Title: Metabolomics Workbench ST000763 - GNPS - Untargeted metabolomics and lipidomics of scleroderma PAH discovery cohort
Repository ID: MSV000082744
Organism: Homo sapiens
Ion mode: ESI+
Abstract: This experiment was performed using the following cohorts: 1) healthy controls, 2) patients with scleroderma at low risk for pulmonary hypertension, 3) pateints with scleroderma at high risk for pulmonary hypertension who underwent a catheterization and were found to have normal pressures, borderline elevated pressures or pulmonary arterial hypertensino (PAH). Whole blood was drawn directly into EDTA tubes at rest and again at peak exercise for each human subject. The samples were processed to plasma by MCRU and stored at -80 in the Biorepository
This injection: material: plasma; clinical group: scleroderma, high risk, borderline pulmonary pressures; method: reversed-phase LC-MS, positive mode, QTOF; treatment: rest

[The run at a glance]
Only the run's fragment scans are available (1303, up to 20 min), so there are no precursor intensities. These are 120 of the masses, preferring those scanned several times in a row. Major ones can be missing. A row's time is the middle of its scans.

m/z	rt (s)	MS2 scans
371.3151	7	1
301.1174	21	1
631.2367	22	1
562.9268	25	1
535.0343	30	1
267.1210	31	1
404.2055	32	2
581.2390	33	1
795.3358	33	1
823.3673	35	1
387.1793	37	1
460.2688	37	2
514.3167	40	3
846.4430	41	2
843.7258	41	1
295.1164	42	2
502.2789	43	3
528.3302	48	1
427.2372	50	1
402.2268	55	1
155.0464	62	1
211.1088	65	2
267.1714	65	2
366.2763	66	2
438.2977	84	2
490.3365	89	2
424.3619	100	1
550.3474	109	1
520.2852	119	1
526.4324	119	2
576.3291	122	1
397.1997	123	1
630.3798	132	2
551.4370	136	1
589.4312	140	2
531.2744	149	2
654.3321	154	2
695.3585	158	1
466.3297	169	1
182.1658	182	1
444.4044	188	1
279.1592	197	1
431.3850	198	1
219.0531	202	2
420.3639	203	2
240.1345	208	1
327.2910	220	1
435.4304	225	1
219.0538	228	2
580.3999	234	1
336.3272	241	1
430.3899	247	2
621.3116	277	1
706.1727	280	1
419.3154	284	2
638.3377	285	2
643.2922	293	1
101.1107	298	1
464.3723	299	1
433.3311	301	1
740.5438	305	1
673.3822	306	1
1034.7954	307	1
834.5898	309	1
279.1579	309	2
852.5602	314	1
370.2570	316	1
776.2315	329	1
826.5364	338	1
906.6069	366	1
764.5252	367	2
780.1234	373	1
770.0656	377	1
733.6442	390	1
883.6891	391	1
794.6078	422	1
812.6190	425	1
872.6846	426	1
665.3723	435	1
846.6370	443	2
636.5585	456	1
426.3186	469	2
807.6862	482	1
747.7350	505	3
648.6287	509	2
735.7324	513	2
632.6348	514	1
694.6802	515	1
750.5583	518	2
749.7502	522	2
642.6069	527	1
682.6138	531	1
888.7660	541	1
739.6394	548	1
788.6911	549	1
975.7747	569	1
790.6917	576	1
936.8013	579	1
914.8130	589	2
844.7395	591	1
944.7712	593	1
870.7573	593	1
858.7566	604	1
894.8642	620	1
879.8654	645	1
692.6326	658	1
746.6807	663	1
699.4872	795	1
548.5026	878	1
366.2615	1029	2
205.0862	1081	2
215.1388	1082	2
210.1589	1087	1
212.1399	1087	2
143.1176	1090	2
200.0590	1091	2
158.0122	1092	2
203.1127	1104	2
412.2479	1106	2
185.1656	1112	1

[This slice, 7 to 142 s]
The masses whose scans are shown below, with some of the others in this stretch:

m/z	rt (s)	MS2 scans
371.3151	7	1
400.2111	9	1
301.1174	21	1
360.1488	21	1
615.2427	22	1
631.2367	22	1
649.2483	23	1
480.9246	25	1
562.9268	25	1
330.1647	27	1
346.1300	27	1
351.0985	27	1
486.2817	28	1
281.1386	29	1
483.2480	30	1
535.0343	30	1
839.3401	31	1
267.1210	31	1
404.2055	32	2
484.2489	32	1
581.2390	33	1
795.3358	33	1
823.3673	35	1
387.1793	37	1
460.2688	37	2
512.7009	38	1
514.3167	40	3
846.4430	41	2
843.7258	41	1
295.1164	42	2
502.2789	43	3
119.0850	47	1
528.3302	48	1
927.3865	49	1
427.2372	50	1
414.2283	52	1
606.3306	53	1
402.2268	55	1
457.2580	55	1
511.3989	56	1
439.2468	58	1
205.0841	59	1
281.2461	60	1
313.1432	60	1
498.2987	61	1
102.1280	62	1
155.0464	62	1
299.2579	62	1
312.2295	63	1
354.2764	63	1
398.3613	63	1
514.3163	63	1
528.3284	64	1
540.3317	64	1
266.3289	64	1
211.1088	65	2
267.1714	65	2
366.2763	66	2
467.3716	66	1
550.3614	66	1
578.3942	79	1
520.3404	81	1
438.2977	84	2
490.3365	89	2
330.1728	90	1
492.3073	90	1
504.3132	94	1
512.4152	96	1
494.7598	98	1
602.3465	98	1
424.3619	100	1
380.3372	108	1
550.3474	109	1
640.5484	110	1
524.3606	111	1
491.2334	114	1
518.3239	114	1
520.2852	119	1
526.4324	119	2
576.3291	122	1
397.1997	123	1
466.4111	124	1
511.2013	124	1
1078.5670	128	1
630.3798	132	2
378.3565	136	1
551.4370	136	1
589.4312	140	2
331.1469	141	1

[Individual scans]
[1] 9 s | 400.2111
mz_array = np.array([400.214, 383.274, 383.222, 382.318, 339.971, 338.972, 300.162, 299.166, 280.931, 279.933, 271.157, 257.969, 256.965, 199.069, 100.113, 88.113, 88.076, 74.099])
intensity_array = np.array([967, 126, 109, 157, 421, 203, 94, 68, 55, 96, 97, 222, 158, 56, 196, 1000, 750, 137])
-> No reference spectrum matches. Formula: undetermined. Low-mass fragments fit 100.113 C6H14N+, 88.113 C5H14N+, 88.076 C4H10NO+.

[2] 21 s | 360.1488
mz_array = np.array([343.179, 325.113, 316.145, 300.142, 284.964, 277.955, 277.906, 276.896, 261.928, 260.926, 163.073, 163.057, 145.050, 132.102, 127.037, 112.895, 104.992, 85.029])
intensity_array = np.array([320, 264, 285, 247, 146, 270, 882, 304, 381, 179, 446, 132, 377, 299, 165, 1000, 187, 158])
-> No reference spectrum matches. Formula: undetermined. Neutral losses: H2O + NH3 to 325.113. Low-mass fragments fit 85.029 C4H5O2+.

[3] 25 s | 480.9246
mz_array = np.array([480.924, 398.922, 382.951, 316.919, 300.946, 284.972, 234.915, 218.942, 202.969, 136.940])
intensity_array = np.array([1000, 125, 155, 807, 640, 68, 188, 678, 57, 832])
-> Likely inorganic or metal-containing ion.

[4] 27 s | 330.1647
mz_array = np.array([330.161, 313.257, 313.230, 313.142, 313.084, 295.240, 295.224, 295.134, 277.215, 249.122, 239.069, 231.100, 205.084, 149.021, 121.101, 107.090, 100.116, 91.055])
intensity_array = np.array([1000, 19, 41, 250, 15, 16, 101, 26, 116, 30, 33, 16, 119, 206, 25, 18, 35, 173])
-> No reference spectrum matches. Formula: undetermined. Low-mass fragments fit 121.101 C9H13+, 91.055 C7H7+. Possible markers: 91.055 (benzyl or tropylium).

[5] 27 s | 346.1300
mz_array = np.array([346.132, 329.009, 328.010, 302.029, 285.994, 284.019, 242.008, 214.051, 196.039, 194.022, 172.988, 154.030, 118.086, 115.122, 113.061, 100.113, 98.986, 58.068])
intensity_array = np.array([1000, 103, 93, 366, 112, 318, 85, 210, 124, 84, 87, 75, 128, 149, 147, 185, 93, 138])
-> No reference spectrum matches. Formula: undetermined. Low-mass fragments fit 118.086 C5H12NO2+, 115.122 C6H15N2+, 100.113 C6H14N+.

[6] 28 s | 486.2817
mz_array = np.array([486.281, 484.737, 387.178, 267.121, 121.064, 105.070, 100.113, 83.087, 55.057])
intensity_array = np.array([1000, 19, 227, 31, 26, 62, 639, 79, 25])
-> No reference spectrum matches. Candidate ion formulas, none certain: C21H45NO9P+, score 0.21; C23H40N3O8+, score 0.08. Low-mass fragments fit 105.070 C8H9+, 100.113 C6H14N+.

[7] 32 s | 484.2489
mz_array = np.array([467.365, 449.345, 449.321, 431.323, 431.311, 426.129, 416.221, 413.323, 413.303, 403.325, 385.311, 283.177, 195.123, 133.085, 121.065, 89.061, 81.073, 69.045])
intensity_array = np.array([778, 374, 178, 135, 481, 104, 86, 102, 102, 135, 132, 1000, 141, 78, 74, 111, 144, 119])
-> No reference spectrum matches. Formula: undetermined. Low-mass fragments fit 69.045 C3H5N2+.

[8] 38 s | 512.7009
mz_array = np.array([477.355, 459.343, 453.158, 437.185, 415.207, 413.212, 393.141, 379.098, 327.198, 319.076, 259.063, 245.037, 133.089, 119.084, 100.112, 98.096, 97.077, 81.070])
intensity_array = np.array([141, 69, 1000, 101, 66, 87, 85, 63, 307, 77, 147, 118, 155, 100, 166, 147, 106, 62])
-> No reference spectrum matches. Formula: undetermined. Low-mass fragments fit 100.112 C6H14N+, 98.096 C6H12N+, 97.077 C5H9N2+, 81.070 C6H9+.

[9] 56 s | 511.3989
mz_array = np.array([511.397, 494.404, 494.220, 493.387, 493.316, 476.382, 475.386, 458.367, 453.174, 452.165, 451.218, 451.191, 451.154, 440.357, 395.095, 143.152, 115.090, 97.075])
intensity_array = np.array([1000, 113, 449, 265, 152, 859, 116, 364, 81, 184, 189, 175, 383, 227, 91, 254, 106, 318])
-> Tentative composition C30H55O6+.

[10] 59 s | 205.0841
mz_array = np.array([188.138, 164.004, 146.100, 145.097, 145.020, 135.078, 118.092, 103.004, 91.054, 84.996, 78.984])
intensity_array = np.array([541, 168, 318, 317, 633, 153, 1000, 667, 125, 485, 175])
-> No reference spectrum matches. Formula: undetermined. Low-mass fragments fit 103.004 C3H3O4+, 91.054 C7H7+.

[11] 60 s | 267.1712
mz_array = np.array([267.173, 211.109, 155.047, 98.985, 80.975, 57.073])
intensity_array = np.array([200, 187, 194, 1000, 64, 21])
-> Best structure, with high confidence: Tributyl phosphate, CCCCOP(=O)(OCCCC)OCCCC (C12H27O4P, [M+H]+). Likely class: Organic phosphoric acids and derivatives.
Chance of each structure for C12H27O4P [M+H]+:
  Tributyl phosphate, CCCCOP(=O)(OCCCC)OCCCC (0.92)
  other (0.08)
Peak assignments:
  m/z 267.173 C12H28O4P+ precursor
  m/z 211.109 C8H20O4P+ from *OP(=O)(OCCCC)OCCCC
  m/z 155.047 C4H12O4P+ loss of C8H16
  m/z 98.985 H4O4P+ loss of C12H24

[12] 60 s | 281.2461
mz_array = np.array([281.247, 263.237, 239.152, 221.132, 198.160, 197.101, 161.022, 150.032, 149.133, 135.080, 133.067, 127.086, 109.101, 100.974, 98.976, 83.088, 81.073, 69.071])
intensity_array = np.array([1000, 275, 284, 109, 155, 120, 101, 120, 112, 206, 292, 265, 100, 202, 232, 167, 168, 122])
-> The ion is C18H33O2+. A better scan would help confirm this.

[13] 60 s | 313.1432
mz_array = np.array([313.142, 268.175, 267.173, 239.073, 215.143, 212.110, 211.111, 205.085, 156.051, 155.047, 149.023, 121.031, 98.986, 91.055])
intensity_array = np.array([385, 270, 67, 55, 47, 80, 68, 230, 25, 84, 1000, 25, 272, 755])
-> [M+H]+ of C19H20O4; probably Benzyl butyl phthalate, CCCCOC(=O)c1ccccc1C(=O)OCc1ccccc1 or a near isomer. Likely class: Benzene and substituted derivatives.
Peak assignments:
  m/z 313.142 C19H21O4+ precursor
  m/z 215.143 C15H19O+ loss of C4H2O3
  m/z 211.111 C15H15O+ loss of C4H6O3
  m/z 205.085 C12H13O3+ loss of C7H8O
  m/z 149.023 C8H5O3+ loss of C11H16O
  m/z 91.055 C7H7+

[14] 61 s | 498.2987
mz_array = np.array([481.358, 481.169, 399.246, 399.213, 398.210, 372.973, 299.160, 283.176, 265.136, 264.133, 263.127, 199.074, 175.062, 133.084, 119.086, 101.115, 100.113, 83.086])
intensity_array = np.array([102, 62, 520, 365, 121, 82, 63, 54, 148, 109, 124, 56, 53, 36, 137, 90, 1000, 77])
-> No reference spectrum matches. Formula: undetermined. Low-mass fragments fit 119.086 C9H11+, 100.113 C6H14N+, 83.086 C6H11+.

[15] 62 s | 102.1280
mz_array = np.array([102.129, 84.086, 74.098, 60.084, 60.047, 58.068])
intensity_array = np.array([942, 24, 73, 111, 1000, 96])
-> Tentative composition C6H16N+.

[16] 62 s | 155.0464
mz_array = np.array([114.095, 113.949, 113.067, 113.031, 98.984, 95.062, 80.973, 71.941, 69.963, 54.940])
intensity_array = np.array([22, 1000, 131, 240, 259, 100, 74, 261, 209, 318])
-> Likely inorganic or metal-containing ion. May be an in-source fragment.

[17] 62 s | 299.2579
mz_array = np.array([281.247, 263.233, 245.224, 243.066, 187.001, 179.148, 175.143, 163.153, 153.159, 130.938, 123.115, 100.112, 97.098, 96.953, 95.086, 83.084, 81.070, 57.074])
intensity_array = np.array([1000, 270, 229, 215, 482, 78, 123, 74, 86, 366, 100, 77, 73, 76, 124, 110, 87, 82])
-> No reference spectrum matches. Formula: undetermined. Neutral losses: H2O to 281.247. Low-mass fragments fit 95.086 C7H11+, 83.084 C6H11+, 81.070 C6H9+.

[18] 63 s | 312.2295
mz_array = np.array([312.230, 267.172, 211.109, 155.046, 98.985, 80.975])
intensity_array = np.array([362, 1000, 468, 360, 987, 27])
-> Ion C14H35NO4P+, likely [M+NH4]+ of C14H31O4P; structure open. Likely class: Organic phosphoric acids and derivatives.
Chance of each structure for C14H31O4P [M+NH4]+:
  dibutyl hexyl phosphate, CCCCCCOP(=O)(OCCCC)OCCCC (0.11)
  butyl ethyl octyl phosphate, CCCCCCCCOP(=O)(OCC)OCCCC (0.04)
  other (0.85)
Peak assignments:
  m/z 312.230 C14H35NO4P+ precursor
  m/z 267.172 C12H28O4P+ loss of C2H7N
  m/z 211.109 C8H20O4P+ loss of C6H15N
  m/z 155.046 C4H12O4P+ loss of C10H23N
  m/z 98.985 H4O4P+

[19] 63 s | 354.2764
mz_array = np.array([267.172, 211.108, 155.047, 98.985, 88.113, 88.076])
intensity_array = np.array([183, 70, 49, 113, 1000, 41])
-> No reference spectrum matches. Candidate ion formulas, none certain: C19H36N3O3+, score 0.13. Low-mass fragments fit 88.113 C5H14N+.

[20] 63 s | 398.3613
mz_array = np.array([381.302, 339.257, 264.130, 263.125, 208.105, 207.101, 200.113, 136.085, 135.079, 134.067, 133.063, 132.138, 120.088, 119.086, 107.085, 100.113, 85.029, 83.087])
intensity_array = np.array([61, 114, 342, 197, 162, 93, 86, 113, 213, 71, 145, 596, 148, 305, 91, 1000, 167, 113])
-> Tentative composition C24H48NO3+. A better scan would help confirm this.
Peak assignments:
  m/z 135.079 C9H11O+
  m/z 132.138 C7H18NO+
  m/z 119.086 C9H11+
  m/z 107.085 C8H11+
  m/z 100.113 C6H14N+
  m/z 85.029 C4H5O2+
  m/z 83.087 C6H11+

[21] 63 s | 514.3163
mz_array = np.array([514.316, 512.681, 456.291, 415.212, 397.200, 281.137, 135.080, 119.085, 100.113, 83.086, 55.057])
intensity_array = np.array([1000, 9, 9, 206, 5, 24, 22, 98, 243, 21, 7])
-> Tentative composition C30H44NO6+. A better scan would help confirm this.
Peak assignments:
  m/z 514.316 C30H44NO6+ precursor
  m/z 415.212 C24H31O6+ loss of C6H13N
  m/z 281.137 C15H21O5+
  m/z 135.080 C9H11O+
  m/z 119.085 C9H11+
  m/z 100.113 C6H14N+
  m/z 83.086 C6H11+

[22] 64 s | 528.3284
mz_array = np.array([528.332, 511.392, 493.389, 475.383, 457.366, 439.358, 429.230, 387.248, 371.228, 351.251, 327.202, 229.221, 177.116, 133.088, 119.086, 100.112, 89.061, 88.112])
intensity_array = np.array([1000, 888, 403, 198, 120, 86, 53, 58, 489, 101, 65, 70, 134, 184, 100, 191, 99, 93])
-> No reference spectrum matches. Formula: undetermined. Low-mass fragments fit 119.086 C9H11+, 100.112 C6H14N+, 88.112 C5H14N+.

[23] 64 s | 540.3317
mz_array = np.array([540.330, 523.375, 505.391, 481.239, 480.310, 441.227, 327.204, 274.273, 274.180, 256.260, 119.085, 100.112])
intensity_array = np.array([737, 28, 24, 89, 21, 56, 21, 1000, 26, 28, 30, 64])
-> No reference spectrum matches. Candidate ion formulas, none certain: C32H46NO6+, score 0.37. Low-mass fragments fit 100.112 C6H14N+.

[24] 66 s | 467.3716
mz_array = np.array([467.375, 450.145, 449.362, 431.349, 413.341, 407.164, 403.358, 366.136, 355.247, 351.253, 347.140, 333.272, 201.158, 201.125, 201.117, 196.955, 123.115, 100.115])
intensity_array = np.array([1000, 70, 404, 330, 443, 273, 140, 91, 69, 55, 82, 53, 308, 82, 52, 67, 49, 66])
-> Tentative composition C28H51O5+. A better scan would help confirm this.

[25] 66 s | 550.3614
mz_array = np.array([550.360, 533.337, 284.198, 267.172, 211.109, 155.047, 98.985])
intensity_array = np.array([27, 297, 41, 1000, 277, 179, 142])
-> Appears at about the same time as scan 11, and the two masses fit one molecule, C12H27O4P, as [M+H]+ there and [2M+NH4]+ here. From this scan alone: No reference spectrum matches. Candidate ion formulas, none certain: C26H53N3O7P+, score 0.14. Neutral losses: NH3 to 533.337.

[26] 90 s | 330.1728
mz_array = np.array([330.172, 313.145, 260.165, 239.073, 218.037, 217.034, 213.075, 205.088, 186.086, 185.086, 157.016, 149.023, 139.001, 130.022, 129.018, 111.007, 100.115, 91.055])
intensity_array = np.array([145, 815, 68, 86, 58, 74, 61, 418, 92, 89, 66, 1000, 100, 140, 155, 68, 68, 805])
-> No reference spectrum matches. Formula: undetermined. Neutral losses: NH3 to 313.145. Low-mass fragments fit 91.055 C7H7+. Possible markers: 91.055 (benzyl or tropylium).

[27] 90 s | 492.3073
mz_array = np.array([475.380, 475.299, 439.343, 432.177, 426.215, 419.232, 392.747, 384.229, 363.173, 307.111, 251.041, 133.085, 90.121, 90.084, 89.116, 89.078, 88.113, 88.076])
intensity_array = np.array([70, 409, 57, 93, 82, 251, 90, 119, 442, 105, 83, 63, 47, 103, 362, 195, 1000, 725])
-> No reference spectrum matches. Formula: undetermined. Low-mass fragments fit 88.113 C5H14N+, 88.076 C4H10NO+.

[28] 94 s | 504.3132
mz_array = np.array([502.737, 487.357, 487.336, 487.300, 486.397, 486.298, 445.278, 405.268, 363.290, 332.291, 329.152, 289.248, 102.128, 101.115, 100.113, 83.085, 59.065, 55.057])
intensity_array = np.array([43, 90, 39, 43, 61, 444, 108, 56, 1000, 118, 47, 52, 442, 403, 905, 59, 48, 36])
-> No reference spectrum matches. Candidate ion formulas, none certain: C32H42NO4+, score 0.13. Low-mass fragments fit 102.128 C6H16N+, 100.113 C6H14N+, 83.085 C6H11+.

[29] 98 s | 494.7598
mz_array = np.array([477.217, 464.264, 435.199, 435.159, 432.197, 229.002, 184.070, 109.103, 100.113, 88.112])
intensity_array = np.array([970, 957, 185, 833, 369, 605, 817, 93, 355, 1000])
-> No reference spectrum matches. Formula: undetermined. Low-mass fragments fit 100.113 C6H14N+, 88.112 C5H14N+.

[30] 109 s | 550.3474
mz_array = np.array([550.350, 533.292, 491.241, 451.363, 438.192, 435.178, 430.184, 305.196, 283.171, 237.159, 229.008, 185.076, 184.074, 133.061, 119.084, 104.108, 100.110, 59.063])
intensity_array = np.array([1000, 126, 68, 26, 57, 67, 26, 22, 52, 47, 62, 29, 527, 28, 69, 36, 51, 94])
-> The ion is C27H53NO8P+.

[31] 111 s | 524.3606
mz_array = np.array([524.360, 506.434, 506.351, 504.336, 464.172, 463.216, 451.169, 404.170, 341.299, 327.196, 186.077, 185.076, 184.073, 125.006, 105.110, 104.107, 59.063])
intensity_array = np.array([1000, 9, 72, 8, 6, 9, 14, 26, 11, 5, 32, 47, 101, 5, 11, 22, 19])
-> Tentative composition C26H53NO7P+. The selected precursor is its M+2 isotope peak.

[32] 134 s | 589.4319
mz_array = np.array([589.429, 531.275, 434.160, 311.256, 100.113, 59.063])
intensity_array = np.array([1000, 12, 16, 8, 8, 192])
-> Tentative composition C30H62NaO9+. Another ion of the same compound would help confirm this.

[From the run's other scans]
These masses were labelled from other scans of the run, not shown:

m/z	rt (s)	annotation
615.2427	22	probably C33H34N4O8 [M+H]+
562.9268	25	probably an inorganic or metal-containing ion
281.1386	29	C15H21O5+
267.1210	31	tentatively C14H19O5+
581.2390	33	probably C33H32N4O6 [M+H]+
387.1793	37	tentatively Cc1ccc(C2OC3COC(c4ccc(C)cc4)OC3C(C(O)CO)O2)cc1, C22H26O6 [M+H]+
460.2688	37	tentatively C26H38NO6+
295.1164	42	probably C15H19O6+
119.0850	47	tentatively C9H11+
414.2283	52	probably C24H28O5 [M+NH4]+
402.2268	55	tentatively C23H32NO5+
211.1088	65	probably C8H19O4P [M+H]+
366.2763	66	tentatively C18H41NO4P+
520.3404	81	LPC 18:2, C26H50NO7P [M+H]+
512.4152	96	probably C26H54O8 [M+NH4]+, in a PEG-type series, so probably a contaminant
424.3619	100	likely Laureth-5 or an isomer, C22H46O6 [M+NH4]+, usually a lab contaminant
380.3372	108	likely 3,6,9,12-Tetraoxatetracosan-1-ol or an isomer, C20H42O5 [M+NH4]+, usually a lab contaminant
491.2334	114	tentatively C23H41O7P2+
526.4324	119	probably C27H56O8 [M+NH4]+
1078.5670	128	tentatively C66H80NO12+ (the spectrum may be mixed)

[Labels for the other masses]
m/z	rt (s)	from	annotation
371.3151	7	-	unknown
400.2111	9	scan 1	unknown
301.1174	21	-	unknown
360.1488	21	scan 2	unknown
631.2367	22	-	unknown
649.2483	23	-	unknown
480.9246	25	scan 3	probably an inorganic or metal-containing ion
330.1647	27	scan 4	unknown
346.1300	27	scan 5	unknown
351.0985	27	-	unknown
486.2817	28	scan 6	unknown
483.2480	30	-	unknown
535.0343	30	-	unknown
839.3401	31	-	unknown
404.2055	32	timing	probably [M+NH4]+ of the molecule that gives 387.1793 (C22H26O6)
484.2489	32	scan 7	unknown
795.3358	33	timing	probably [2M+Na]+ of the molecule that gives 387.1793 (C22H26O6)
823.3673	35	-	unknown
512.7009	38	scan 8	unknown
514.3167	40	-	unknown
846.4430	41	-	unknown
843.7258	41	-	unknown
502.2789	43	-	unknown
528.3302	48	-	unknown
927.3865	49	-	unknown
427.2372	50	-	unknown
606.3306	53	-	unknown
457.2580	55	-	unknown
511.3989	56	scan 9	tentatively C30H55O6+
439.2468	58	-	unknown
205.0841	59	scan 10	unknown
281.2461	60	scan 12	probably C18H33O2+
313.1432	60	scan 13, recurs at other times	likely Benzyl butyl phthalate or an isomer, C19H20O4 [M+H]+, usually a lab contaminant (perhaps background, or a peak's tail)
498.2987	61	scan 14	unknown
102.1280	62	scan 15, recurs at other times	tentatively C6H16N+ (perhaps background, or a peak's tail)
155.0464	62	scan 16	probably an inorganic or metal-containing ion
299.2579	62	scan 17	unknown
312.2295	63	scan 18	probably C14H31O4P [M+NH4]+
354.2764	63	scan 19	unknown
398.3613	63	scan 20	tentatively C24H48NO3+
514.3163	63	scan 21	tentatively C30H44NO6+
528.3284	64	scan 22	unknown
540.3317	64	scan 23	unknown
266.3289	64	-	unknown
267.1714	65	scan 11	Tributyl phosphate, C12H27O4P [M+H]+, usually a lab contaminant
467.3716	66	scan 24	tentatively C28H51O5+
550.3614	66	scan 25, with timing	probably [2M+NH4]+ of the molecule that gives 267.1714 (Tributyl phosphate), usually a lab contaminant
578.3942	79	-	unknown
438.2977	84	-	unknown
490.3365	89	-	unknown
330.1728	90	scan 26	unknown
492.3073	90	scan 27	unknown
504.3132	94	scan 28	unknown
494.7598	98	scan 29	unknown
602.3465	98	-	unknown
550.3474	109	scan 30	probably C27H53NO8P+
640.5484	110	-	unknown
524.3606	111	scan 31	perhaps an isotope peak of C26H53NO7P+
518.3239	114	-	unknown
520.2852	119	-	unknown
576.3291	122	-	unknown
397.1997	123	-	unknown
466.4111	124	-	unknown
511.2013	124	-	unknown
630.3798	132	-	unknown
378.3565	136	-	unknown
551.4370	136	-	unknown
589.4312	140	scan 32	tentatively C30H62NaO9+
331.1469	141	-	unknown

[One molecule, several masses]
- At 37 s, 3 masses probably come from one molecule, tentatively Cc1ccc(C2OC3COC(c4ccc(C)cc4)OC3C(C(O)CO)O2)cc1 (C22H26O6): 387.1793 [M+H]+, 404.2055 [M+NH4]+ and 795.3358 [2M+Na]+.
- At 65 s, 2 masses probably come from one molecule, Tributyl phosphate (C12H27O4P), usually a lab contaminant: 267.1714 [M+H]+ and 550.3614 [2M+NH4]+.